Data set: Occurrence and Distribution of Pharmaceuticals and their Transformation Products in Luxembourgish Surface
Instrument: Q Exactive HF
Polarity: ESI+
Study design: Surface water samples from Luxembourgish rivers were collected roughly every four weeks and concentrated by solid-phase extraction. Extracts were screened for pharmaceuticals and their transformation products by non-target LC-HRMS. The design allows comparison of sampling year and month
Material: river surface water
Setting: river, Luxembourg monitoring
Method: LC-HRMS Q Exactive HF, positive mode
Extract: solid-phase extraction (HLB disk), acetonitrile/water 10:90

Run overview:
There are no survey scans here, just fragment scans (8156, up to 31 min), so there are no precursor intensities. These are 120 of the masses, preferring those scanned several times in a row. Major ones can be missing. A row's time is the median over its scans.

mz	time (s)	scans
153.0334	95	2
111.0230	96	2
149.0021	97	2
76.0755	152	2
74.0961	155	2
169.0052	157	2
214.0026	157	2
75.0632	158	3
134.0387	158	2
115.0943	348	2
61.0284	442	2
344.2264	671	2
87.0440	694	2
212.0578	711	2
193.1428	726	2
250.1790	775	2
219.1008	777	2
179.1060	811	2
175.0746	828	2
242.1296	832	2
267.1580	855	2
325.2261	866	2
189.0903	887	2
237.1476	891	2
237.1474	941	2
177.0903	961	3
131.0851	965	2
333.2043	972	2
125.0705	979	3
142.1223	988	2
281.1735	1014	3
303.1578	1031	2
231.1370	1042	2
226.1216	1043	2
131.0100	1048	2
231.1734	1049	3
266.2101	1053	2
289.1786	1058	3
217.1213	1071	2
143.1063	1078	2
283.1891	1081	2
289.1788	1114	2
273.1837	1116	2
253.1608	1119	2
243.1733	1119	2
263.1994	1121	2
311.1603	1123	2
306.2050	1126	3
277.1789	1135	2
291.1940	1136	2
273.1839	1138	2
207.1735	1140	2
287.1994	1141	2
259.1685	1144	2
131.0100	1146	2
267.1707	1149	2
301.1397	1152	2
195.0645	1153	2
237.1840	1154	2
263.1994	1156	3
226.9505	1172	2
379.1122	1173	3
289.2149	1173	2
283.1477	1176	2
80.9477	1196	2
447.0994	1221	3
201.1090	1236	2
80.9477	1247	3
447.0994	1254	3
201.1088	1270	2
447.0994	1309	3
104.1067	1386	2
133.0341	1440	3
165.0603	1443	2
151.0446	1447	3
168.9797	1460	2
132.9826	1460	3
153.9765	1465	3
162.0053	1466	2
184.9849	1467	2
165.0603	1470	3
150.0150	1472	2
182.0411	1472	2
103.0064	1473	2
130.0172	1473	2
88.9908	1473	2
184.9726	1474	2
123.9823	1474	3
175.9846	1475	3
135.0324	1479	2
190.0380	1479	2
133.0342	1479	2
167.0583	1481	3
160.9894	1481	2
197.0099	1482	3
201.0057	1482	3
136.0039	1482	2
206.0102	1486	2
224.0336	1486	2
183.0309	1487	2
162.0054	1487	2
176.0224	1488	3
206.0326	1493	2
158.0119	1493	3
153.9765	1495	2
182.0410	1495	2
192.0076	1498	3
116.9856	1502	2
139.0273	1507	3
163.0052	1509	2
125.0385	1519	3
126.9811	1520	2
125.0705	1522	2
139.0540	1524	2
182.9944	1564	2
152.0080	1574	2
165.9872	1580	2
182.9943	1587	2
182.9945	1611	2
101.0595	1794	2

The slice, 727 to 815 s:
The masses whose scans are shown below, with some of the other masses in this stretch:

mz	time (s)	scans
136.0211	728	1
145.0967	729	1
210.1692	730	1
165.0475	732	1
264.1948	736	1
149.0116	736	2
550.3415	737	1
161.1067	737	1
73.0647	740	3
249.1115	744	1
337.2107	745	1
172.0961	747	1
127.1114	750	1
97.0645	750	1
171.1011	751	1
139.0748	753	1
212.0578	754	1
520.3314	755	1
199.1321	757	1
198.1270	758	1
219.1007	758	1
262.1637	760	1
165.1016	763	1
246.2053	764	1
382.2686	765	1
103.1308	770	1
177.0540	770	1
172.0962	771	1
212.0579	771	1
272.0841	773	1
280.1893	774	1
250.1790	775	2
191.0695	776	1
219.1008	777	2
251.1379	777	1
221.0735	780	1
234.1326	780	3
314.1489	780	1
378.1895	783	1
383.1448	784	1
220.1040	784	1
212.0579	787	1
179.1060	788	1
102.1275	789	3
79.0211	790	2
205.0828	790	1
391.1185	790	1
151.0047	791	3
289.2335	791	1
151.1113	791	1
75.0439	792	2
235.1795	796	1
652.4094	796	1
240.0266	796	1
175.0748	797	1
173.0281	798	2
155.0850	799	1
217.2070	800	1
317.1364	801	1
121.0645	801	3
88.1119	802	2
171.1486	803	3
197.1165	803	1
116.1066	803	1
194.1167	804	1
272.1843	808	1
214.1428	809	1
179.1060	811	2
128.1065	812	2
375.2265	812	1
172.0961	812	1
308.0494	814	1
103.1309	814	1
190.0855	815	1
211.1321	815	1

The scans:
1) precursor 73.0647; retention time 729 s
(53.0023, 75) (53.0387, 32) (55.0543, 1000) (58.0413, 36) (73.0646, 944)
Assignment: Likely formula C4H8O ([M+H]+, ion C4H9O+). (p = 0.95). Likely class: Organooxygen compounds.
Peak formulas, by exact mass:
- 55.0543 C4H7+ (H2O lost)
- 73.0646 precursor
Structure candidates for C4H8O [M+H]+, most likely first:
- Butanone, CCC(C)=O 47%
- 2-methylpropanal, CC(C)C=O 11%
- none of these 42%

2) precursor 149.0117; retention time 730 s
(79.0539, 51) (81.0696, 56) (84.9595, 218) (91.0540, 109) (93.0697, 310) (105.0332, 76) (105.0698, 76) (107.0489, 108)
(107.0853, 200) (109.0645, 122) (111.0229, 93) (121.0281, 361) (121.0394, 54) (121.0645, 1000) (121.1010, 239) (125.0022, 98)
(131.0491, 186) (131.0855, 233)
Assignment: Unknown.

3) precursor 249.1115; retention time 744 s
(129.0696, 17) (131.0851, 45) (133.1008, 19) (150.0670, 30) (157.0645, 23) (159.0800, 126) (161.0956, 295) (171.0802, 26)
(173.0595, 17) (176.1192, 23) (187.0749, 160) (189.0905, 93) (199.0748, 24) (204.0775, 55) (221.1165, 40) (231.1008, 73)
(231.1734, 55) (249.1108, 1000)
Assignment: Ion formula C14H17O4+; adduct and structure open. (p = 1.00).
Peak formulas, by exact mass:
- 129.0696 C10H9+ (C4H8O4 lost)
- 131.0851 C10H11+ (C4H6O4 lost)
- 133.1008 C10H13+ (C4H4O4 lost)
- 150.0670 C9H10O2+•
- 157.0645 C11H9O+ (C3H8O3 lost)
- 159.0800 C11H11O+ (C3H6O3 lost)
- 161.0956 C11H13O+ (C3H4O3 lost)
- 171.0802 C12H11O+ (C2H6O3 lost)
- 173.0595 C11H9O2+ (C3H8O2 lost)
- 187.0749 C12H11O2+ (C2H6O2 lost)
- 189.0905 C12H13O2+ (C2H4O2 lost)
- 199.0748 C13H11O2+
- 204.0775 C12H12O3+•
- 221.1165 C13H17O3+ (CO lost)
- 231.1008 C14H15O3+ (H2O lost)
- 249.1108 precursor

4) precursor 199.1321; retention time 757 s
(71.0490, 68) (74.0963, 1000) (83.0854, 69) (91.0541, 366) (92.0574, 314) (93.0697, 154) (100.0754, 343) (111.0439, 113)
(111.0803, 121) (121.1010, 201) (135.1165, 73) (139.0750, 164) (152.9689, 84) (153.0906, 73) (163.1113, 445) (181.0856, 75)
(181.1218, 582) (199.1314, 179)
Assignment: Likely formula C11H18O3 ([M+H]+, ion C11H19O3+). (p = 0.73).
Peak formulas, by exact mass:
- 71.0490 C4H7O+ (C7H12O2 lost)
- 83.0854 C6H11+ (C5H8O3 lost)
- 91.0541 C7H7+
- 93.0697 C7H9+ (C4H10O3 lost)
- 111.0439 C6H7O2+ (C5H12O lost)
- 111.0803 C7H11O+ (C4H8O2 lost)
- 121.1010 C9H13+ (C2H6O3 lost)
- 135.1165 C10H15+ (CH2O2 + H2O lost)
- 139.0750 C8H11O2+ (C3H8O lost)
- 153.0906 C9H13O2+ (C2H6O lost)
- 163.1113 C11H15O+ (2 H2O lost)
- 181.1218 C11H17O2+ (H2O lost)
- 199.1314 precursor

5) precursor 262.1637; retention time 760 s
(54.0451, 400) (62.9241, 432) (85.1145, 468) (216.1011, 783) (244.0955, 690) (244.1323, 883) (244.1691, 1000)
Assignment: Tentative composition C12H24NO5+. The call may need more than this one scan.

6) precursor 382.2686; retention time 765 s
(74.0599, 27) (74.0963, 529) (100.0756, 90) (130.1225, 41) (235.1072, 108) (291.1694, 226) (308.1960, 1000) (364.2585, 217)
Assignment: Likely formula C20H35N3O4 ([M+H]+, ion C20H36N3O4+). (p = 1.00). Likely class: Benzene and substituted derivatives.
Peak formulas, by exact mass:
- 74.0963 C4H12N+
- 100.0756 C5H10NO+
- 130.1225 C7H16NO+
- 308.1960 C16H26N3O3+ (C4H10O lost)
- 364.2585 C20H34N3O3+ (H2O lost)
Structure candidates for C20H35N3O4 [M+H]+, most likely first:
- CCN(CC)C(=O)Nc1ccc(OCC(O)CNC(C)(C)C)c(C(C)O)c1 (in silico) 24%
- none of these 76%

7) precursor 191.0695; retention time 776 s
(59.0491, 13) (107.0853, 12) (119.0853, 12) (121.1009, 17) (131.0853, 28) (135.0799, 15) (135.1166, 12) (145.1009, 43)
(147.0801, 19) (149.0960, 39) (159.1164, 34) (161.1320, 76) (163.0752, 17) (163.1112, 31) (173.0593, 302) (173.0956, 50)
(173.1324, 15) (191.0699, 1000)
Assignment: Tentative composition C11H11O3+. (p = 0.83).
Peak formulas, by exact mass:
- 59.0491 C3H7O+ (C8H4O2 lost)
- 135.0799 C9H11O+ (C2O2 lost)
- 147.0801 C10H11O+ (CO2 lost)
- 163.0752 C10H11O2+ (CO lost)
- 173.0593 C11H9O2+ (H2O lost)
- 191.0699 precursor

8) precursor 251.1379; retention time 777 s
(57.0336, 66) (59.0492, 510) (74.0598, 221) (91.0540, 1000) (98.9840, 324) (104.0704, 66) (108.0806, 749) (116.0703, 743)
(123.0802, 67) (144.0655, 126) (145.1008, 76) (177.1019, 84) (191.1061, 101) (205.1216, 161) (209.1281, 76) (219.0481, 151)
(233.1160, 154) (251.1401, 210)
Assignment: Tentative: Lacosamide (C13H18N2O3, [M+H]+), COCC(NC(C)=O)C(=O)NCc1ccccc1, or a close isomer. Belongs to Carboxylic acids and derivatives.
Peak formulas, by exact mass:
- 74.0598 C3H8NO+ (C10H11NO2 lost)
- 91.0540 C7H7+ (C6H12N2O3 lost)
- 108.0806 C7H10N+ (C6H9NO3 lost)
- 116.0703 C5H10NO2+ (C8H9NO lost)
- 144.0655 C6H10NO3+ (C7H9N lost)
- 177.1019 C10H13N2O+ (C3H6O2 lost)
- 209.1281 C11H17N2O2+ (C2H2O lost)
- 251.1401 precursor

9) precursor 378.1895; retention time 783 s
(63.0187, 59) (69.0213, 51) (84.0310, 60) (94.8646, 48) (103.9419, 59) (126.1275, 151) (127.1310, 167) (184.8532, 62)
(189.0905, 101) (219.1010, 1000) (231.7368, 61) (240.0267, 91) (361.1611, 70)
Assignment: Ion formula C20H28NO6+; adduct and structure open. (p = 0.94).
Peak formulas, by exact mass:
- 126.1275 C8H16N+
- 189.0905 C12H13O2+ (C8H15NO4 lost)
- 219.1010 C13H15O3+ (C7H13NO3 lost)

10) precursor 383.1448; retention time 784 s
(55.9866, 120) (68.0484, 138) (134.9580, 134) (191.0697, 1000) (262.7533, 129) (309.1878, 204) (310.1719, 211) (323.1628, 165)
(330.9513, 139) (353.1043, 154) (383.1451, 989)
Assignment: Tentative composition C20H24NaO6+.

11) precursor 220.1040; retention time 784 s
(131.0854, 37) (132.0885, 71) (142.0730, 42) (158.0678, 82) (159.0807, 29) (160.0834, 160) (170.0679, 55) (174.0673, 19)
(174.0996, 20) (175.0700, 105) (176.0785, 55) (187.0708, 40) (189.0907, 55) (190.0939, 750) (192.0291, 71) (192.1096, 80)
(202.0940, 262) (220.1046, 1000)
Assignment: Ion formula C13H15O3+; adduct and structure open. What was isolated is the M+1 isotope of that ion.

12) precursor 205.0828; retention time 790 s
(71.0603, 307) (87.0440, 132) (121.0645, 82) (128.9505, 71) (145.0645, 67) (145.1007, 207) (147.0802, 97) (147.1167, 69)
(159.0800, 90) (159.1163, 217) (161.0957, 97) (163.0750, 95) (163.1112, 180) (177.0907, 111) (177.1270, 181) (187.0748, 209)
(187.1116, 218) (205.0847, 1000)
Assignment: By mass alone: 121.0645 C8H9O+, 87.0440 C4H7O2+, 71.0603 C3H7N2+.

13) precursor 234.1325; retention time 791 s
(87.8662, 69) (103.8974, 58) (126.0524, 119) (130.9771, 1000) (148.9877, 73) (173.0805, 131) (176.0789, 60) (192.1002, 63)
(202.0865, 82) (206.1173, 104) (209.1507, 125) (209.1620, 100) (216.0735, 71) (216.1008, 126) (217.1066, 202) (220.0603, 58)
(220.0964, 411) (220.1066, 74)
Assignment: Tentative composition C10H20NO5+. A better scan would help confirm this.

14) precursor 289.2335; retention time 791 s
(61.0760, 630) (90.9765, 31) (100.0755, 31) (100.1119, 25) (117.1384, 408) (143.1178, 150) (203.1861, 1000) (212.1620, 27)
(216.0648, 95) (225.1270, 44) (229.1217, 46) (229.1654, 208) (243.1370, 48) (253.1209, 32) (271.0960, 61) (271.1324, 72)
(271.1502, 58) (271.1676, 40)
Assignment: Tentative composition C12H29N6O2+. (p = 0.72).
Peak formulas, by exact mass:
- 61.0760 C2H9N2+
- 117.1384 C6H17N2+ (C6H12N4O2 lost)
- 143.1178 C7H15N2O+ (C5H14N4O lost)
- 203.1861 C9H23N4O+ (C3H6N2O lost)
- 229.1654 C10H21N4O2+ (C2H8N2 lost)
Structure candidates for C12H28N6O2 [M+H]+, most likely first:
- CN(C)NC(=O)NCCCCCCNC(=O)NN(C)C 42%
- NCCNC(=O)NCCCCCCNC(=O)NCCN 20%
- none of these 38%

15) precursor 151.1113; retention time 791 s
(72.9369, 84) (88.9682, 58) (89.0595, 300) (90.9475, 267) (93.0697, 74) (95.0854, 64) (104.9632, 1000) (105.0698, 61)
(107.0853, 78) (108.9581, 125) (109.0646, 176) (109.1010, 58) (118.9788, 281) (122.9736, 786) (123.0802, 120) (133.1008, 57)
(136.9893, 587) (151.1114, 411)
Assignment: Tentative composition C10H15O+. Much of the strong signal is not assigned to this ion.

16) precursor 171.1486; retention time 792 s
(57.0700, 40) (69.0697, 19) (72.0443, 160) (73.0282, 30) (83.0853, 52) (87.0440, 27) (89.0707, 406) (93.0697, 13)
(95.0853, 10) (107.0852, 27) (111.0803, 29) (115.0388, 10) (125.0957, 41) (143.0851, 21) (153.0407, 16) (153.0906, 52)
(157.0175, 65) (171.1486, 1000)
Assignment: [M+H]+ of C9H18N2O; a weak lead is 3-Cyclohexyl-1,1-dimethylurea, CN(C)C(=O)NC1CCCCC1 or something close to it. (p = 0.57).
Peak formulas, by exact mass:
- 57.0700 C4H9+ (C5H10N2O lost)
- 69.0697 C5H9+ (C4H10N2O lost)
- 72.0443 C3H6NO+ (C6H13N lost)
- 83.0853 C6H11+ (C3H8N2O lost)
- 89.0707 C3H9N2O+ (C6H10 lost)
- 107.0852 C8H11+
- 111.0803 C7H11O+ (C2H8N2 lost)
- 125.0957 C8H13O+ (CH6N2 lost)
- 171.1486 precursor
Structure candidates for C9H18N2O [M+H]+, most likely first:
- 3-Cyclohexyl-1,1-dimethylurea, CN(C)C(=O)NC1CCCCC1 29%
- none of these 71%

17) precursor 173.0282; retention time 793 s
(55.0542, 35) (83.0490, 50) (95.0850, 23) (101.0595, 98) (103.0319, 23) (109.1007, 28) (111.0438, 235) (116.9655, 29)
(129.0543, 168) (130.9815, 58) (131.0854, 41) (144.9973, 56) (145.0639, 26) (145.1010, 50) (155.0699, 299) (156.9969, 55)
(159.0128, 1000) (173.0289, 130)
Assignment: By mass alone: 111.0438 C6H7O2+, 83.0490 C5H7O+.

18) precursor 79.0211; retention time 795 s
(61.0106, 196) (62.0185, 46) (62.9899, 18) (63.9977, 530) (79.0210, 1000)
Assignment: C2H6OS, seen as [M+H]+; assigned to Dimethyl sulfoxide, C[S+](C)[O-]. (p = 0.90).
Peak formulas, by exact mass:
- 61.0106 C2H5S+ (H2O lost)
- 79.0210 precursor
Structure candidates for C2H6OS [M+H]+, most likely first:
- Dimethyl sulfoxide, C[S+](C)[O-] 90%
- none of these 10%

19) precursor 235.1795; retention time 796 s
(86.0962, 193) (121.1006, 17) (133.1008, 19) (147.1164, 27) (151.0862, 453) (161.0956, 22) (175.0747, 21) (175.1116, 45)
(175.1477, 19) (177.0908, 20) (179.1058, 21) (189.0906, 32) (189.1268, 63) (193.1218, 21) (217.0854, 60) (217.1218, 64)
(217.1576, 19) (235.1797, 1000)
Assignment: Tentative composition C14H23N2O+. (p = 0.68).
Peak formulas, by exact mass:
- 86.0962 C5H12N+ (C9H11NO lost)
- 133.1008 C10H13+ (C4H10N2O lost)
- 147.1164 C11H15+ (C3H8N2O lost)
- 151.0862 C8H11N2O+ (C6H12 lost)
- 161.0956 C11H13O+ (C3H10N2 lost)
- 175.1116 C12H15O+ (C2H8N2 lost)
- 175.1477 C13H19+ (CH4N2O lost)
- 189.1268 C13H17O+ (CH6N2 lost)
- 235.1797 precursor

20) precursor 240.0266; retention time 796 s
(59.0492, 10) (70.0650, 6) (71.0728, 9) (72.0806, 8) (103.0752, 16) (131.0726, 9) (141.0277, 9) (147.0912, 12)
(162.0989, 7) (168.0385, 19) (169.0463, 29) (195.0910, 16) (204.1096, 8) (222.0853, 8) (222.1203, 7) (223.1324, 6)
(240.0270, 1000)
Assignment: By mass alone: 103.0752 C5H11O2+, 72.0806 C4H10N+, 70.0650 C4H8N+, 59.0492 C3H7O+.

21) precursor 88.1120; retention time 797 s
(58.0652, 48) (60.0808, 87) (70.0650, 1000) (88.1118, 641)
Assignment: Ion formula C5H14N+; adduct and structure open.

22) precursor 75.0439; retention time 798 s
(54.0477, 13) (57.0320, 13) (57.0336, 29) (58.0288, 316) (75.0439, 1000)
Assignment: Likely formula C3H6O2 ([M+H]+, ion C3H7O2+).

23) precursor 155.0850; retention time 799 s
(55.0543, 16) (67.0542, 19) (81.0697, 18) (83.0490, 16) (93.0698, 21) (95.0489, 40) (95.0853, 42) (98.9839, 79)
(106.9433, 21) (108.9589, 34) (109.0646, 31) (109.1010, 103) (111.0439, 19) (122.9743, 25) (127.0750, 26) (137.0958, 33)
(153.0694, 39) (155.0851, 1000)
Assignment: By mass alone: 93.0698 C7H9+, 67.0542 C5H7+, 55.0543 C4H7+.

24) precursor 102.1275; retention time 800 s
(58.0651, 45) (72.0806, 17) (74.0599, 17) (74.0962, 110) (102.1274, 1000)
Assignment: Likely Triethylamine, CCN(CC)CC (C6H15N, [M+H]+). (p = 0.77). Likely class: Organonitrogen compounds.
Peak formulas, by exact mass:
- 58.0651 C3H8N+ (C3H8 lost)
- 72.0806 C4H10N+ (C2H6 lost)
- 74.0962 C4H12N+ (C2H4 lost)
- 102.1274 precursor
Structure candidates for C6H15N [M+H]+, most likely first:
- Triethylamine, CCN(CC)CC 77%
- none of these 23%

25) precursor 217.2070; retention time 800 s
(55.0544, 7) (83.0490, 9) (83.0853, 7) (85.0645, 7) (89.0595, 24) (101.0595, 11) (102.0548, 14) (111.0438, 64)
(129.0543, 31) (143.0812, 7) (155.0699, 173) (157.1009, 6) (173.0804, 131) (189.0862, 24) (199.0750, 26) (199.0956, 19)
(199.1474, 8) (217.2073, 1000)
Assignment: Unknown.

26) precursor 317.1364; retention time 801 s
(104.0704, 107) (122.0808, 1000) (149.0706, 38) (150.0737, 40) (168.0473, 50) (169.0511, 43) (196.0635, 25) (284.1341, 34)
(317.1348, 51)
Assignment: By mass alone: 122.0808 C4H12NO3+, 104.0704 C4H10NO2+. Ranked ion formulas (unconfirmed): C12H22N4O4P+ 0.09.

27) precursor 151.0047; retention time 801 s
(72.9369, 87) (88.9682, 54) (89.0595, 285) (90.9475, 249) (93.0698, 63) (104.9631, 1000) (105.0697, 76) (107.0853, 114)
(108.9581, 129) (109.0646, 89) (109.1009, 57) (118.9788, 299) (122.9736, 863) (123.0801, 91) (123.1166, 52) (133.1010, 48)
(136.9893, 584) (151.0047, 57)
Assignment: Likely inorganic or metal-containing ion. (p = 0.80)

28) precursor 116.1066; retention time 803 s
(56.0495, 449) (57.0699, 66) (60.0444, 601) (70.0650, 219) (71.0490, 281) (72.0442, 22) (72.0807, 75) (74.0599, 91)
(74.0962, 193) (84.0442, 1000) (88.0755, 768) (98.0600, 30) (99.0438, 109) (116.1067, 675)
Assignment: Ion formula C6H14NO+; adduct and structure open. (p = 1.00).
Peak formulas, by exact mass:
- 56.0495 C3H6N+ (C3H8O lost)
- 57.0699 C4H9+ (C2H5NO lost)
- 60.0444 C2H6NO+ (C4H8 lost)
- 70.0650 C4H8N+ (C2H6O lost)
- 71.0490 C4H7O+ (C2H7N lost)
- 72.0807 C4H10N+ (C2H4O lost)
- 74.0599 C3H8NO+ (C3H6 lost)
- 74.0962 C4H12N+ (C2H2O lost)
- 88.0755 C4H10NO+ (C2H4 lost)
- 116.1067 precursor

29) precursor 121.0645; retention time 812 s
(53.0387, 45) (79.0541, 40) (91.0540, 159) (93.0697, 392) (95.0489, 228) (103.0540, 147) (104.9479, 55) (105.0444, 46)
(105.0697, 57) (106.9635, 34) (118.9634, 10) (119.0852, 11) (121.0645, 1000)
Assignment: Ion formula C8H9O+; adduct and structure open. (p = 1.00).
Peak formulas, by exact mass:
- 53.0387 C4H5+ (C4H4O lost)
- 79.0541 C6H7+ (C2H2O lost)
- 91.0540 C7H7+ (CH2O lost)
- 93.0697 C7H9+ (CO lost)
- 95.0489 C6H7O+ (C2H2 lost)
- 103.0540 C8H7+ (H2O lost)
- 121.0645 precursor

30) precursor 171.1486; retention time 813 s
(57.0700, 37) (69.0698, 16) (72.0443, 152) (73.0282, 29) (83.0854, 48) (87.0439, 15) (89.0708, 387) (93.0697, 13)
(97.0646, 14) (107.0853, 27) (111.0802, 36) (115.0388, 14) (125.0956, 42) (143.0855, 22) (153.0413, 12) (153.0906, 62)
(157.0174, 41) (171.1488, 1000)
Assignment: [M+H]+ of C9H18N2O; a weak lead is 3-Cyclohexyl-1,1-dimethylurea, CN(C)C(=O)NC1CCCCC1 or something close to it. (p = 0.57).
Peak formulas, by exact mass:
- 57.0700 C4H9+ (C5H10N2O lost)
- 69.0698 C5H9+ (C4H10N2O lost)
- 72.0443 C3H6NO+ (C6H13N lost)
- 83.0854 C6H11+ (C3H8N2O lost)
- 89.0708 C3H9N2O+ (C6H10 lost)
- 107.0853 C8H11+
- 111.0802 C7H11O+ (C2H8N2 lost)
- 125.0956 C8H13O+ (CH6N2 lost)
- 171.1488 precursor
Structure candidates for C9H18N2O [M+H]+, most likely first:
- 3-Cyclohexyl-1,1-dimethylurea, CN(C)C(=O)NC1CCCCC1 29%
- none of these 71%

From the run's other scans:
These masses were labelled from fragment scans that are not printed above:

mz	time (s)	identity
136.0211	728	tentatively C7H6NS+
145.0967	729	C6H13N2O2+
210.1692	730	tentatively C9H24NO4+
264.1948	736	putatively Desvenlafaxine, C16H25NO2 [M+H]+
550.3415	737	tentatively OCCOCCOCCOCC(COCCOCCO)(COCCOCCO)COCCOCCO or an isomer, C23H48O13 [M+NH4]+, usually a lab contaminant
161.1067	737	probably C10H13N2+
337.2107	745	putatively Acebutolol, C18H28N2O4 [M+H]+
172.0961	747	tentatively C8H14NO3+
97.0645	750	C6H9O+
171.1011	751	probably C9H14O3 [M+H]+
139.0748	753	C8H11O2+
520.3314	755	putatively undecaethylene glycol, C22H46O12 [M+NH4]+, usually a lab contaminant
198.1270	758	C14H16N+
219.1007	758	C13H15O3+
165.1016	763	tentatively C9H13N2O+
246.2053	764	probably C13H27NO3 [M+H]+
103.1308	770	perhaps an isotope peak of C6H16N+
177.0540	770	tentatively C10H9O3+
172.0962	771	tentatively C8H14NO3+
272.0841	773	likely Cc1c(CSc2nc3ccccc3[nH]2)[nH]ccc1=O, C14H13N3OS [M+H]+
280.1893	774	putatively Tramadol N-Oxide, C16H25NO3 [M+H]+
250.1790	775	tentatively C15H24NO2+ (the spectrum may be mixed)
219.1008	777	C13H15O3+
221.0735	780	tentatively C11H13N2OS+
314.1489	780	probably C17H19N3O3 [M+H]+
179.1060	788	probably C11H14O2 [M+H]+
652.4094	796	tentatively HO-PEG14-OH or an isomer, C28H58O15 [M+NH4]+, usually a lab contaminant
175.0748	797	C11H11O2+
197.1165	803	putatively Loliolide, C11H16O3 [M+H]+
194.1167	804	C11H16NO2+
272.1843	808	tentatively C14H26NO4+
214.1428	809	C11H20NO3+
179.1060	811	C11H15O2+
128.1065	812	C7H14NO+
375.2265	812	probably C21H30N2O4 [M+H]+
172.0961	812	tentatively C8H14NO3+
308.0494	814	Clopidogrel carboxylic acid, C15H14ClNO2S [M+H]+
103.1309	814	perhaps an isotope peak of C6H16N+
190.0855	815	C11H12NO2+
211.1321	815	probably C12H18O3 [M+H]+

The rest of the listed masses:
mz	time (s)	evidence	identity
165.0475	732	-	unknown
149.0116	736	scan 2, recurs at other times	unknown (perhaps background, or a peak's tail)
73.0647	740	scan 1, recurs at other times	probably C4H8O [M+H]+ (perhaps background, or a peak's tail)
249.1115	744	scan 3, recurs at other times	C14H17O4+ (perhaps background, or a peak's tail)
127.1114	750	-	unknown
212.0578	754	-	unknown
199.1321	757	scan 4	probably C11H18O3 [M+H]+
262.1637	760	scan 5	tentatively C12H24NO5+
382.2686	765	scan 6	probably C20H35N3O4 [M+H]+
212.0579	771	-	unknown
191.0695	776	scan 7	tentatively C11H11O3+
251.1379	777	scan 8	tentatively Lacosamide or an isomer, C13H18N2O3 [M+H]+
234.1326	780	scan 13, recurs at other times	tentatively C10H20NO5+ (perhaps background, or a peak's tail)
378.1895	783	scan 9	C20H28NO6+
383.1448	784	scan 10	tentatively C20H24NaO6+
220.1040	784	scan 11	perhaps an isotope peak of C13H15O3+
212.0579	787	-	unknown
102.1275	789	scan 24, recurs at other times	likely Triethylamine, C6H15N [M+H]+, usually a lab contaminant (perhaps background, or a peak's tail)
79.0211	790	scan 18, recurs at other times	Dimethyl sulfoxide, C2H6OS [M+H]+, usually a lab contaminant (perhaps background, or a peak's tail)
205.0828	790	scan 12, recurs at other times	unknown (perhaps background, or a peak's tail)
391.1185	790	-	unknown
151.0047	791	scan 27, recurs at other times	probably an inorganic or metal-containing ion (perhaps background, or a peak's tail)
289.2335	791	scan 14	tentatively C12H29N6O2+
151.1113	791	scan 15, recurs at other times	tentatively C10H15O+ (the spectrum may be mixed) (perhaps background, or a peak's tail)
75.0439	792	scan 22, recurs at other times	probably C3H6O2 [M+H]+ (perhaps background, or a peak's tail)
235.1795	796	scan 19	tentatively C14H23N2O+
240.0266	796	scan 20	unknown
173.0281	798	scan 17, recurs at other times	unknown (perhaps background, or a peak's tail)
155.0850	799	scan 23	unknown
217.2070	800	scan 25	unknown
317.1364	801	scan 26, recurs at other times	unknown (perhaps background, or a peak's tail)
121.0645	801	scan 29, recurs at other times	C8H9O+ (perhaps background, or a peak's tail)
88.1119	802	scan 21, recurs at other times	probably C5H14N+ (perhaps background, or a peak's tail)
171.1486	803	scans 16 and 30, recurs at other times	tentatively 3-Cyclohexyl-1,1-dimethylurea or an isomer, C9H18N2O [M+H]+ (perhaps background, or a peak's tail)
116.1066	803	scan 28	C6H14NO+